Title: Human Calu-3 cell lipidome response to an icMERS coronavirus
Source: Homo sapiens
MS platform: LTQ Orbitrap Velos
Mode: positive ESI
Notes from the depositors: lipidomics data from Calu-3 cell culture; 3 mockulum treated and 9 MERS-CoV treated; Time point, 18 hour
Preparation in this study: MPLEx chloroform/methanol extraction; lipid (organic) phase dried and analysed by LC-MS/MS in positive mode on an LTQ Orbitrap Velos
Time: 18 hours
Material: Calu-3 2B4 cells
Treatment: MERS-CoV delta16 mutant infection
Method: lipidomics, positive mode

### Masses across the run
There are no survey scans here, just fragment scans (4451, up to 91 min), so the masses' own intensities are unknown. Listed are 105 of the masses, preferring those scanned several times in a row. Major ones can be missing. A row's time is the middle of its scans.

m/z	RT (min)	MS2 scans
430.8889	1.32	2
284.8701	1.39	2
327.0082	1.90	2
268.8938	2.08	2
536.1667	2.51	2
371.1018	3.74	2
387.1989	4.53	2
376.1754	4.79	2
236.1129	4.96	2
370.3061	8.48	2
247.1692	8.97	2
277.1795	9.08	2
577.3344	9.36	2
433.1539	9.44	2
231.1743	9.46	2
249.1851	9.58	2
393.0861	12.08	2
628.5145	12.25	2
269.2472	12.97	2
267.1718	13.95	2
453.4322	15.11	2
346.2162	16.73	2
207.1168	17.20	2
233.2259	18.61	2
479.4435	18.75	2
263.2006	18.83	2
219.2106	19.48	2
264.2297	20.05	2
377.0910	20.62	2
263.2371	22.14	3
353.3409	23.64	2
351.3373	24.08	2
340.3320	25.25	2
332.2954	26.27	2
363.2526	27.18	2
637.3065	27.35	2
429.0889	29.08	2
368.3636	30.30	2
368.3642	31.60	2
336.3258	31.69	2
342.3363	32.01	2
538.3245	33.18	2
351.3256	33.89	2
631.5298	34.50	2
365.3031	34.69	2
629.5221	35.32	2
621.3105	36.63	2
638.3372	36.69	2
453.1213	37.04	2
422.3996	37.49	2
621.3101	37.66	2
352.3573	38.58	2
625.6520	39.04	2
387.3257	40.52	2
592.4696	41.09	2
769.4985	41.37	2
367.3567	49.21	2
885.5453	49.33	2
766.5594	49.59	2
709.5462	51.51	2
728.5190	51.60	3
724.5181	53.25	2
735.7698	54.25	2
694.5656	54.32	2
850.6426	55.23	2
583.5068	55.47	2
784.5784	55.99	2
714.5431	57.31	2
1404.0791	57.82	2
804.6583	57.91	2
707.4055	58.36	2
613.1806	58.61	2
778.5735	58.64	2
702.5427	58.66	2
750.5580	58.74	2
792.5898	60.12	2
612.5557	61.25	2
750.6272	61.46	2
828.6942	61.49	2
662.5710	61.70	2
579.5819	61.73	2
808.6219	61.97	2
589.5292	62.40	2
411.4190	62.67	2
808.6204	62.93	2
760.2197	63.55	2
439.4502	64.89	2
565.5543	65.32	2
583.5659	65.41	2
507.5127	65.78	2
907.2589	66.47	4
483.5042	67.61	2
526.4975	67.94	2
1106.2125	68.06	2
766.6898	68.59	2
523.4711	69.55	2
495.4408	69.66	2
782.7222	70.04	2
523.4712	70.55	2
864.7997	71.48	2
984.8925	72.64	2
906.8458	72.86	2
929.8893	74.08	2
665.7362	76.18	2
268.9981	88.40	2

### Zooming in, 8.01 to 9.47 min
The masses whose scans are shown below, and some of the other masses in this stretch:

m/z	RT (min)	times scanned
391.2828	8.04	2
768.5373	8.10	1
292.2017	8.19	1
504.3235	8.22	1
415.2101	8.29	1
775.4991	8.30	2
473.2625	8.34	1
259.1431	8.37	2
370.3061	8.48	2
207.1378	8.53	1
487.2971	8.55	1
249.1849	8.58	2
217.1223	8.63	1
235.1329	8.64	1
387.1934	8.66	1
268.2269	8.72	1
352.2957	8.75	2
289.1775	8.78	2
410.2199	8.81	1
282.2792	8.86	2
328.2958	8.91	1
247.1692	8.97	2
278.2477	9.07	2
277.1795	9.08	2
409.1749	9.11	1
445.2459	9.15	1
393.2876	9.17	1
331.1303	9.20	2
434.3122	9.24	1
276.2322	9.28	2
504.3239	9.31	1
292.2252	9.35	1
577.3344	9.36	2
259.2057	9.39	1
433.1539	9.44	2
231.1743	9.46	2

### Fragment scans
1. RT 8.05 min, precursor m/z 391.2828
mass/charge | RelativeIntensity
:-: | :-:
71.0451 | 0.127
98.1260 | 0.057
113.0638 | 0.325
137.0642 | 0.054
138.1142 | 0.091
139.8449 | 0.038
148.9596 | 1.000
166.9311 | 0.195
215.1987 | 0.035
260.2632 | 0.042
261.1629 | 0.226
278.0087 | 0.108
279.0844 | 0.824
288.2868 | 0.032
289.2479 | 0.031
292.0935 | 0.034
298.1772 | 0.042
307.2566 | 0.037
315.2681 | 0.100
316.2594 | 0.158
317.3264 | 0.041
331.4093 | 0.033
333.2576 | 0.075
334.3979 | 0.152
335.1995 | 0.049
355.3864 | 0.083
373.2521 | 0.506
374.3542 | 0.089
Ion formula probably C24H39O4+. A better scan would help confirm this. Much of the strong signal is not assigned to this ion.

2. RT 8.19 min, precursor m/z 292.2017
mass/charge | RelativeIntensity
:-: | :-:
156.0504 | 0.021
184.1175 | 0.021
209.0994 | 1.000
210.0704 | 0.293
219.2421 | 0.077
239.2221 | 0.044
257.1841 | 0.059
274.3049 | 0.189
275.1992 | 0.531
Ion formula probably C16H26N3O2+. A better scan would help confirm this.

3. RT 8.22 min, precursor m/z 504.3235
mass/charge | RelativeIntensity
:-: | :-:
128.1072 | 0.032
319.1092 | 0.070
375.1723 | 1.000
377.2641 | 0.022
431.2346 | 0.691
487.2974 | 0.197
Ion formula probably C29H47NO4P+. Estimated probability 0.59.
Ranked candidates for C29H43O4P [M+NH4]+: CC(C)(C)c1cc2c(c(C(C)(C)C)c1)OP(=O)(O)Oc1c(cc(C(C)(C)C)cc1C(C)(C)C)C2: 0.47 | not listed: 0.53
Fragment ions: 319.1092: C17H20O4P+ | 375.1723: C21H28O4P+ | 431.2346: C25H36O4P+ (C4H11N lost) | 487.2974: C29H44O4P+ (NH3 lost)

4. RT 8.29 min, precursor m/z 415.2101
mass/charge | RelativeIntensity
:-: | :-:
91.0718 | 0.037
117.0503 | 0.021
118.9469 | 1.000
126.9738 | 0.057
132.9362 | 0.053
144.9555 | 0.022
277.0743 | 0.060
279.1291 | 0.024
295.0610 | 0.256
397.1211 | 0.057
Ion formula probably C24H31O6+. A better scan would help confirm this. Much of the strong signal is not assigned to this ion.

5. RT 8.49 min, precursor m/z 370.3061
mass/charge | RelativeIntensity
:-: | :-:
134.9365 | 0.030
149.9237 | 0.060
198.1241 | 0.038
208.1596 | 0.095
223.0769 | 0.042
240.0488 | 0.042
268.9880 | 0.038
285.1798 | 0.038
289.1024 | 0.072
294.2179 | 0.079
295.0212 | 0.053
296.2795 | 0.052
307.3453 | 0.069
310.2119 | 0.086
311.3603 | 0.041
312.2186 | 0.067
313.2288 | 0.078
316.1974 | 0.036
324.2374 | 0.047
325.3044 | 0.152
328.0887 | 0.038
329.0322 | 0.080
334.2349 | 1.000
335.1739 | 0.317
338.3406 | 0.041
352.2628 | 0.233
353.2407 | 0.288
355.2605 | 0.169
The ion is C20H40N3O3+. A better scan would help confirm this. Much of the strong signal is not assigned to this ion.

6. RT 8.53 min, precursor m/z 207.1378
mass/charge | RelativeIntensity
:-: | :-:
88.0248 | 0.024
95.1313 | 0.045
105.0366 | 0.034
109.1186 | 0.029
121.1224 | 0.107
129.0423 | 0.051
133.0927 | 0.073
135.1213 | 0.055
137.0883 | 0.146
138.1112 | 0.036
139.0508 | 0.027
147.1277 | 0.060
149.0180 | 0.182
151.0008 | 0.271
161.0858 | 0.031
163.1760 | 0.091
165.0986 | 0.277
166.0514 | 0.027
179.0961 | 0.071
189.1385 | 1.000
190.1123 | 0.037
The ion is C13H19O2+. A better scan would help confirm this. Much of the strong signal is not assigned to this ion.

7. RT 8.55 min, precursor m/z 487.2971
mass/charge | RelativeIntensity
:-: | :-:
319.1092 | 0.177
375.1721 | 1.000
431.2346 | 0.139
Tentatively CC(C)(C)c1cc2c(c(C(C)(C)C)c1)OP(=O)(O)Oc1c(cc(C(C)(C)C)cc1C(C)(C)C)C2 (C29H43O4P, [M+H]+). Estimated probability 0.54. Class: Organic phosphoric acids and derivatives.
Ranked candidates for C29H43O4P [M+H]+: CC(C)(C)c1cc2c(c(C(C)(C)C)c1)OP(=O)(O)Oc1c(cc(C(C)(C)C)cc1C(C)(C)C)C2: 0.54 | CC(C)(C)c1ccc2c(C(C)(C)C)c1Cc1c(C(C)(C)C)ccc(c1C(C)(C)C)OP(=O)(O)O2: 0.04 | COP1(=O)Oc2c(cc(C(C)(C)C)cc2C(C)(C)C)-c2cc(C(C)(C)C)cc(C(C)(C)C)c2O1: 0.04 | CC(C)(C)c1cc2c(c(C(C)(C)C)c1)Cc1c(cc(C(C)(C)C)cc1C(C)(C)C)OP(=O)(O)O2: 0.04 | not listed: 0.34
Fragment ions: 319.1092: C17H20O4P+ | 375.1721: C21H28O4P+ | 431.2346: C25H36O4P+ (C4H8 lost)

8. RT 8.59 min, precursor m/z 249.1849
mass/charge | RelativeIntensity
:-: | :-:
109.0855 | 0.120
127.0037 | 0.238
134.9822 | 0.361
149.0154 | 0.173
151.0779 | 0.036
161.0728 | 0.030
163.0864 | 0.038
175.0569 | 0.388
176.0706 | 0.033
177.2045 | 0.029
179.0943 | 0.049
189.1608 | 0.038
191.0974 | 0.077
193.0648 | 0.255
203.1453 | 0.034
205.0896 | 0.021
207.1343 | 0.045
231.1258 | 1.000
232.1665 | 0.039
The ion is C16H25O2+. A better scan would help confirm this. Much of the strong signal is not assigned to this ion.

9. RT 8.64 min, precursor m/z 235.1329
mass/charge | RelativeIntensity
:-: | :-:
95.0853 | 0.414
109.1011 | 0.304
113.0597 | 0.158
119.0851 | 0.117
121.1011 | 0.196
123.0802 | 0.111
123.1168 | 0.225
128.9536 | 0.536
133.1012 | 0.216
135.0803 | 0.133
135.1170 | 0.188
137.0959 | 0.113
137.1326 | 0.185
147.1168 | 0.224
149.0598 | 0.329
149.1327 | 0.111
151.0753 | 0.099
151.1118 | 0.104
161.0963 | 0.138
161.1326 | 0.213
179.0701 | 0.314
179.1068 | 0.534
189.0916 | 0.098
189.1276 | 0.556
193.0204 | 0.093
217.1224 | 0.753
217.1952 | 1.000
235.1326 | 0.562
Ion C14H19O3+, likely [M+H]+ of C14H18O3; structure open. Estimated probability 0.88.
Fragment ions: 95.0853: C7H11+ | 109.1011: C8H13+ | 113.0597: C6H9O2+ | 119.0851: C9H11+ | 121.1011: C9H13+ | 123.0802: C8H11O+ | 123.1168: C9H15+ | 133.1012: C10H13+ | 135.0803: C9H11O+ | 135.1170: C10H15+ | 137.0959: C9H13O+ (C5H6O2 lost) | 137.1326: C10H17+ (C4H2O3 lost) | 147.1168: C11H15+ (C3H4O3 lost) | 149.0598: C9H9O2+ (C5H10O lost) | 149.1327: C11H17+ (C3H2O3 lost) | 151.0753: C9H11O2+ (C5H8O lost) | 151.1118: C10H15O+ (C4H4O2 lost) | 161.0963: C11H13O+ (C3H6O2 lost) | 161.1326: C12H17+ (C2H2O3 lost) | 179.0701: C10H11O3+ (C4H8 lost) | 179.1068: C11H15O2+ (C3H4O lost) | 189.0916: C12H13O2+ (C2H6O lost) | 189.1276: C13H17O+ (CH2O2 lost) | 217.1224: C14H17O2+ (H2O lost) | 235.1326: C14H19O3+ (precursor)

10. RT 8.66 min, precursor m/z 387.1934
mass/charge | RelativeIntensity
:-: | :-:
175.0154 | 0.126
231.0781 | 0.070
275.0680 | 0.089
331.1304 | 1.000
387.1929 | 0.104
Mass differences fit C4H8 to 331.1304. Tentative formulas, best first: C19H32O6P+, score 0.16. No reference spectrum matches.

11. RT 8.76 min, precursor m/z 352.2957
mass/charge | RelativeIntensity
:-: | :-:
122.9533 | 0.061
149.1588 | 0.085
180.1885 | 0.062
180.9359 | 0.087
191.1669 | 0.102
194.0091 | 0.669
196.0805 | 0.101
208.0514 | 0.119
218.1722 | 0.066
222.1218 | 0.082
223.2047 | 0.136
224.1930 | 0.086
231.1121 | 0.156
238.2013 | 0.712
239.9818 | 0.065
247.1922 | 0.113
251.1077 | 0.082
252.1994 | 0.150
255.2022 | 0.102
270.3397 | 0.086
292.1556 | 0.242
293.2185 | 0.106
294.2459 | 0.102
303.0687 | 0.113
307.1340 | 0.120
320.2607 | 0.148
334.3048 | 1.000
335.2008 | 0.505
Ion formula probably C20H38N3O2+. A better scan would help confirm this. Much of the strong signal is not assigned to this ion.

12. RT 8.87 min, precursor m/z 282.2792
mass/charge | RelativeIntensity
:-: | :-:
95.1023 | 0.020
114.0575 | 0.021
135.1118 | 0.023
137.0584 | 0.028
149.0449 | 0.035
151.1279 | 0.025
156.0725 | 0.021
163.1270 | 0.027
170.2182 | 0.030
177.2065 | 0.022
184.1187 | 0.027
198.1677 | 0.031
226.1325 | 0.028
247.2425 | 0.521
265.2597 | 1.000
Ion formula probably C18H36NO+. Much of the strong signal is not assigned to this ion.

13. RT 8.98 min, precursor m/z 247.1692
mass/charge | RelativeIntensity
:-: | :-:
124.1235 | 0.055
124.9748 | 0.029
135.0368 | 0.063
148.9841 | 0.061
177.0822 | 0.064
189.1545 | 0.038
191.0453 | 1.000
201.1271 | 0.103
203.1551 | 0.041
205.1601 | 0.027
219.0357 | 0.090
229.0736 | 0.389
The ion is C16H23O2+. A better scan would help confirm this. Much of the strong signal is not assigned to this ion.

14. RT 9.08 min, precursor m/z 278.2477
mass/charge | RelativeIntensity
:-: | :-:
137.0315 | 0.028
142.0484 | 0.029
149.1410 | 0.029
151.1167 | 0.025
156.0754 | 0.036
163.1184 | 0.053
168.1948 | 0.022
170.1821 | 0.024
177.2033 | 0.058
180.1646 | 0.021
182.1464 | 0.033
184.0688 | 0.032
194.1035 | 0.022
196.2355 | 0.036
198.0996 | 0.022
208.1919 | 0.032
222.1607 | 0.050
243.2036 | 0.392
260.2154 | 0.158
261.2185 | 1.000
Ion formula probably C18H32NO+.

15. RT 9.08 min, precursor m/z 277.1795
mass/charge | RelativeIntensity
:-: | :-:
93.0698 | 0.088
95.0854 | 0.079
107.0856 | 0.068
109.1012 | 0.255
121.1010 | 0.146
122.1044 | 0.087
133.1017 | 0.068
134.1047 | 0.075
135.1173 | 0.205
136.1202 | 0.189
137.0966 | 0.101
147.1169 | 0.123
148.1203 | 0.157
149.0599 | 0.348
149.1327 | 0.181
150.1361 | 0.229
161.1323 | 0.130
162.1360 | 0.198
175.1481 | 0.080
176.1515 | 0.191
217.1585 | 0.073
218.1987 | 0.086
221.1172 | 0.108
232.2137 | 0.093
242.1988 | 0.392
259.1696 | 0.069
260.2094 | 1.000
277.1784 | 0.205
Ion C17H25O3+, likely [M+H]+ of C17H24O3; structure open.

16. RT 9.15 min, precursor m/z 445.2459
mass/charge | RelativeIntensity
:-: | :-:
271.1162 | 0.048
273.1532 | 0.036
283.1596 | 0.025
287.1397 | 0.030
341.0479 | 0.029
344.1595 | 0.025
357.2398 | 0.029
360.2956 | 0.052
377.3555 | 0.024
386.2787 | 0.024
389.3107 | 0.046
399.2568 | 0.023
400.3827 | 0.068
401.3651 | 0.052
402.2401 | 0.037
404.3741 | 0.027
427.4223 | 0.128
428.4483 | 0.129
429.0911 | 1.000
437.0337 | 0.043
Likely siloxane background ion. A better scan would help confirm this. Estimated probability 0.92.

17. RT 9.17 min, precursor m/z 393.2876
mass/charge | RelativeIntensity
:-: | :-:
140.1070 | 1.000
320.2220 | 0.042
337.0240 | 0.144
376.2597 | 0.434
Ion formula probably C21H37N4O3+. A better scan would help confirm this. Estimated probability 0.67.
Fragment ions: 140.1070: C8H14NO+ | 320.2220: C19H30NO3+ (C2H7N3 lost) | 376.2597: C21H34N3O3+ (NH3 lost)

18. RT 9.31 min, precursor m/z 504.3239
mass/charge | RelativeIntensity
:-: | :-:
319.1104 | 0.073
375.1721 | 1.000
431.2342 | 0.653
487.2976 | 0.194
Ion formula probably C29H47NO4P+. Estimated probability 0.59.
Ranked candidates for C29H43O4P [M+NH4]+: CC(C)(C)c1cc2c(c(C(C)(C)C)c1)OP(=O)(O)Oc1c(cc(C(C)(C)C)cc1C(C)(C)C)C2: 0.47 | not listed: 0.53
Fragment ions: 319.1104: C17H20O4P+ | 375.1721: C21H28O4P+ | 431.2342: C25H36O4P+ (C4H11N lost) | 487.2976: C29H44O4P+ (NH3 lost)

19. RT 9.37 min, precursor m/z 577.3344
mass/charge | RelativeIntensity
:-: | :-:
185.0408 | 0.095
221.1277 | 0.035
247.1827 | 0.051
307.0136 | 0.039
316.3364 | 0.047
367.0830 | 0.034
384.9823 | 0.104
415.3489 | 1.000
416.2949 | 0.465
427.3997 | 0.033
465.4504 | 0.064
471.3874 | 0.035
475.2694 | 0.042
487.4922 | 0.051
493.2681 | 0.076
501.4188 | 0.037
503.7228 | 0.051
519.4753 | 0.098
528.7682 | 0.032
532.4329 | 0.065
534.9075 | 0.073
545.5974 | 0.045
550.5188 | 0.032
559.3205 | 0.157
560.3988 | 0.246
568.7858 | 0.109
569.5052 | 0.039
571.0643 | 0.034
The ion is C30H50NaO9+. A better scan would help confirm this.

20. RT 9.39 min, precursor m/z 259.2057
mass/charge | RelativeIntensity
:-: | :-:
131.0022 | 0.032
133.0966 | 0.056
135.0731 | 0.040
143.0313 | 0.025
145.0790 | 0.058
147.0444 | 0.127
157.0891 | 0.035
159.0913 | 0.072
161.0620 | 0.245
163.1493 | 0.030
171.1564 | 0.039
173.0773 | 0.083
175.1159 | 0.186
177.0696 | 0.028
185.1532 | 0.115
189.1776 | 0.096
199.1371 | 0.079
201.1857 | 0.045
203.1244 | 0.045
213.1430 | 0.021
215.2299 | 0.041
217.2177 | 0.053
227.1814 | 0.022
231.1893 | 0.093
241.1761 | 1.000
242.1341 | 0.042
Ion formula probably C18H27O+. A better scan would help confirm this. Much of the strong signal is not assigned to this ion.

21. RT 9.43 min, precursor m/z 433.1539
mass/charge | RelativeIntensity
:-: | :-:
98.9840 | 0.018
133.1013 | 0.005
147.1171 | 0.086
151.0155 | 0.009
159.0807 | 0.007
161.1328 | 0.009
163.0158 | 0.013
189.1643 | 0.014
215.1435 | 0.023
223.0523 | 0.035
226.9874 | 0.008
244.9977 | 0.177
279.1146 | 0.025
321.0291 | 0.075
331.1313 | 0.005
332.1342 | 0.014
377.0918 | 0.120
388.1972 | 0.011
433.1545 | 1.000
Mass differences fit C4H8 to 377.0918. Fragments with one fitting formula: 161.1328 C12H17+, 147.1171 C11H15+. Tentative formulas, best first: C24H27NaO4P+, score 0.11. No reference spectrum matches.

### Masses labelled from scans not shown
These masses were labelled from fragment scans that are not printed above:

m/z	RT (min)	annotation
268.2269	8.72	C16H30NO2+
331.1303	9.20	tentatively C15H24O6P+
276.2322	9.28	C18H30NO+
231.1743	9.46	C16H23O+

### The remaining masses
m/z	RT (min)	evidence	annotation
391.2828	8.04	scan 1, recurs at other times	tentatively C24H39O4+ (the spectrum may be mixed) (perhaps background, or a peak's tail)
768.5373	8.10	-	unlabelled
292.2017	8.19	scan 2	tentatively C16H26N3O2+
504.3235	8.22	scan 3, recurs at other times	tentatively C29H47NO4P+ (perhaps background, or a peak's tail)
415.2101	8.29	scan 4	tentatively C24H31O6+ (the spectrum may be mixed)
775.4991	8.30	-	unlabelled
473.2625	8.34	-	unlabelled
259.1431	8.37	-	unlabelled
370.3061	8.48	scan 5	probably C20H40N3O3+ (the spectrum may be mixed)
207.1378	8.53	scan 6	probably C13H19O2+ (the spectrum may be mixed)
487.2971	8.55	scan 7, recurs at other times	tentatively CC(C)(C)c1cc2c(c(C(C)(C)C)c1)OP(=O)(O)Oc1c(cc(C(C)(C)C)cc1C(C)(C)C)C2, C29H43O4P [M+H]+, usually a lab contaminant (perhaps background, or a peak's tail)
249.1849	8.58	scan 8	probably C16H25O2+ (the spectrum may be mixed)
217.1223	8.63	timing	probably [M+H-H2O]+ of the molecule that gives 235.1329 (C14H18O3)
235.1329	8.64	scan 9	probably C14H18O3 [M+H]+
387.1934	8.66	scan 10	unlabelled
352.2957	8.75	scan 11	tentatively C20H38N3O2+ (the spectrum may be mixed)
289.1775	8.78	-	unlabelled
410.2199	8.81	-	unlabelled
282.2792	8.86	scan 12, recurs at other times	tentatively C18H36NO+ (the spectrum may be mixed) (perhaps background, or a peak's tail)
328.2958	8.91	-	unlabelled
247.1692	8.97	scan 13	probably C16H23O2+ (the spectrum may be mixed)
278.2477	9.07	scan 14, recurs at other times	tentatively C18H32NO+ (perhaps background, or a peak's tail)
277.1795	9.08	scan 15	probably C17H24O3 [M+H]+
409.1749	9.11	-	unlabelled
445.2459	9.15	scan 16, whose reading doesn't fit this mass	unlabelled
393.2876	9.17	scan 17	tentatively C21H37N4O3+
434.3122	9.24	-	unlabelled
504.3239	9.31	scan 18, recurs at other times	tentatively C29H47NO4P+ (perhaps background, or a peak's tail)
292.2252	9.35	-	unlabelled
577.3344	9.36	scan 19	probably C30H50NaO9+
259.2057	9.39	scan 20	tentatively C18H27O+ (the spectrum may be mixed)
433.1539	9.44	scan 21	unlabelled

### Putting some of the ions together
- At 8.64 min, 2 masses probably come from one molecule, C14H18O3: 235.1329 [M+H]+ and 217.1223 [M+H-H2O]+.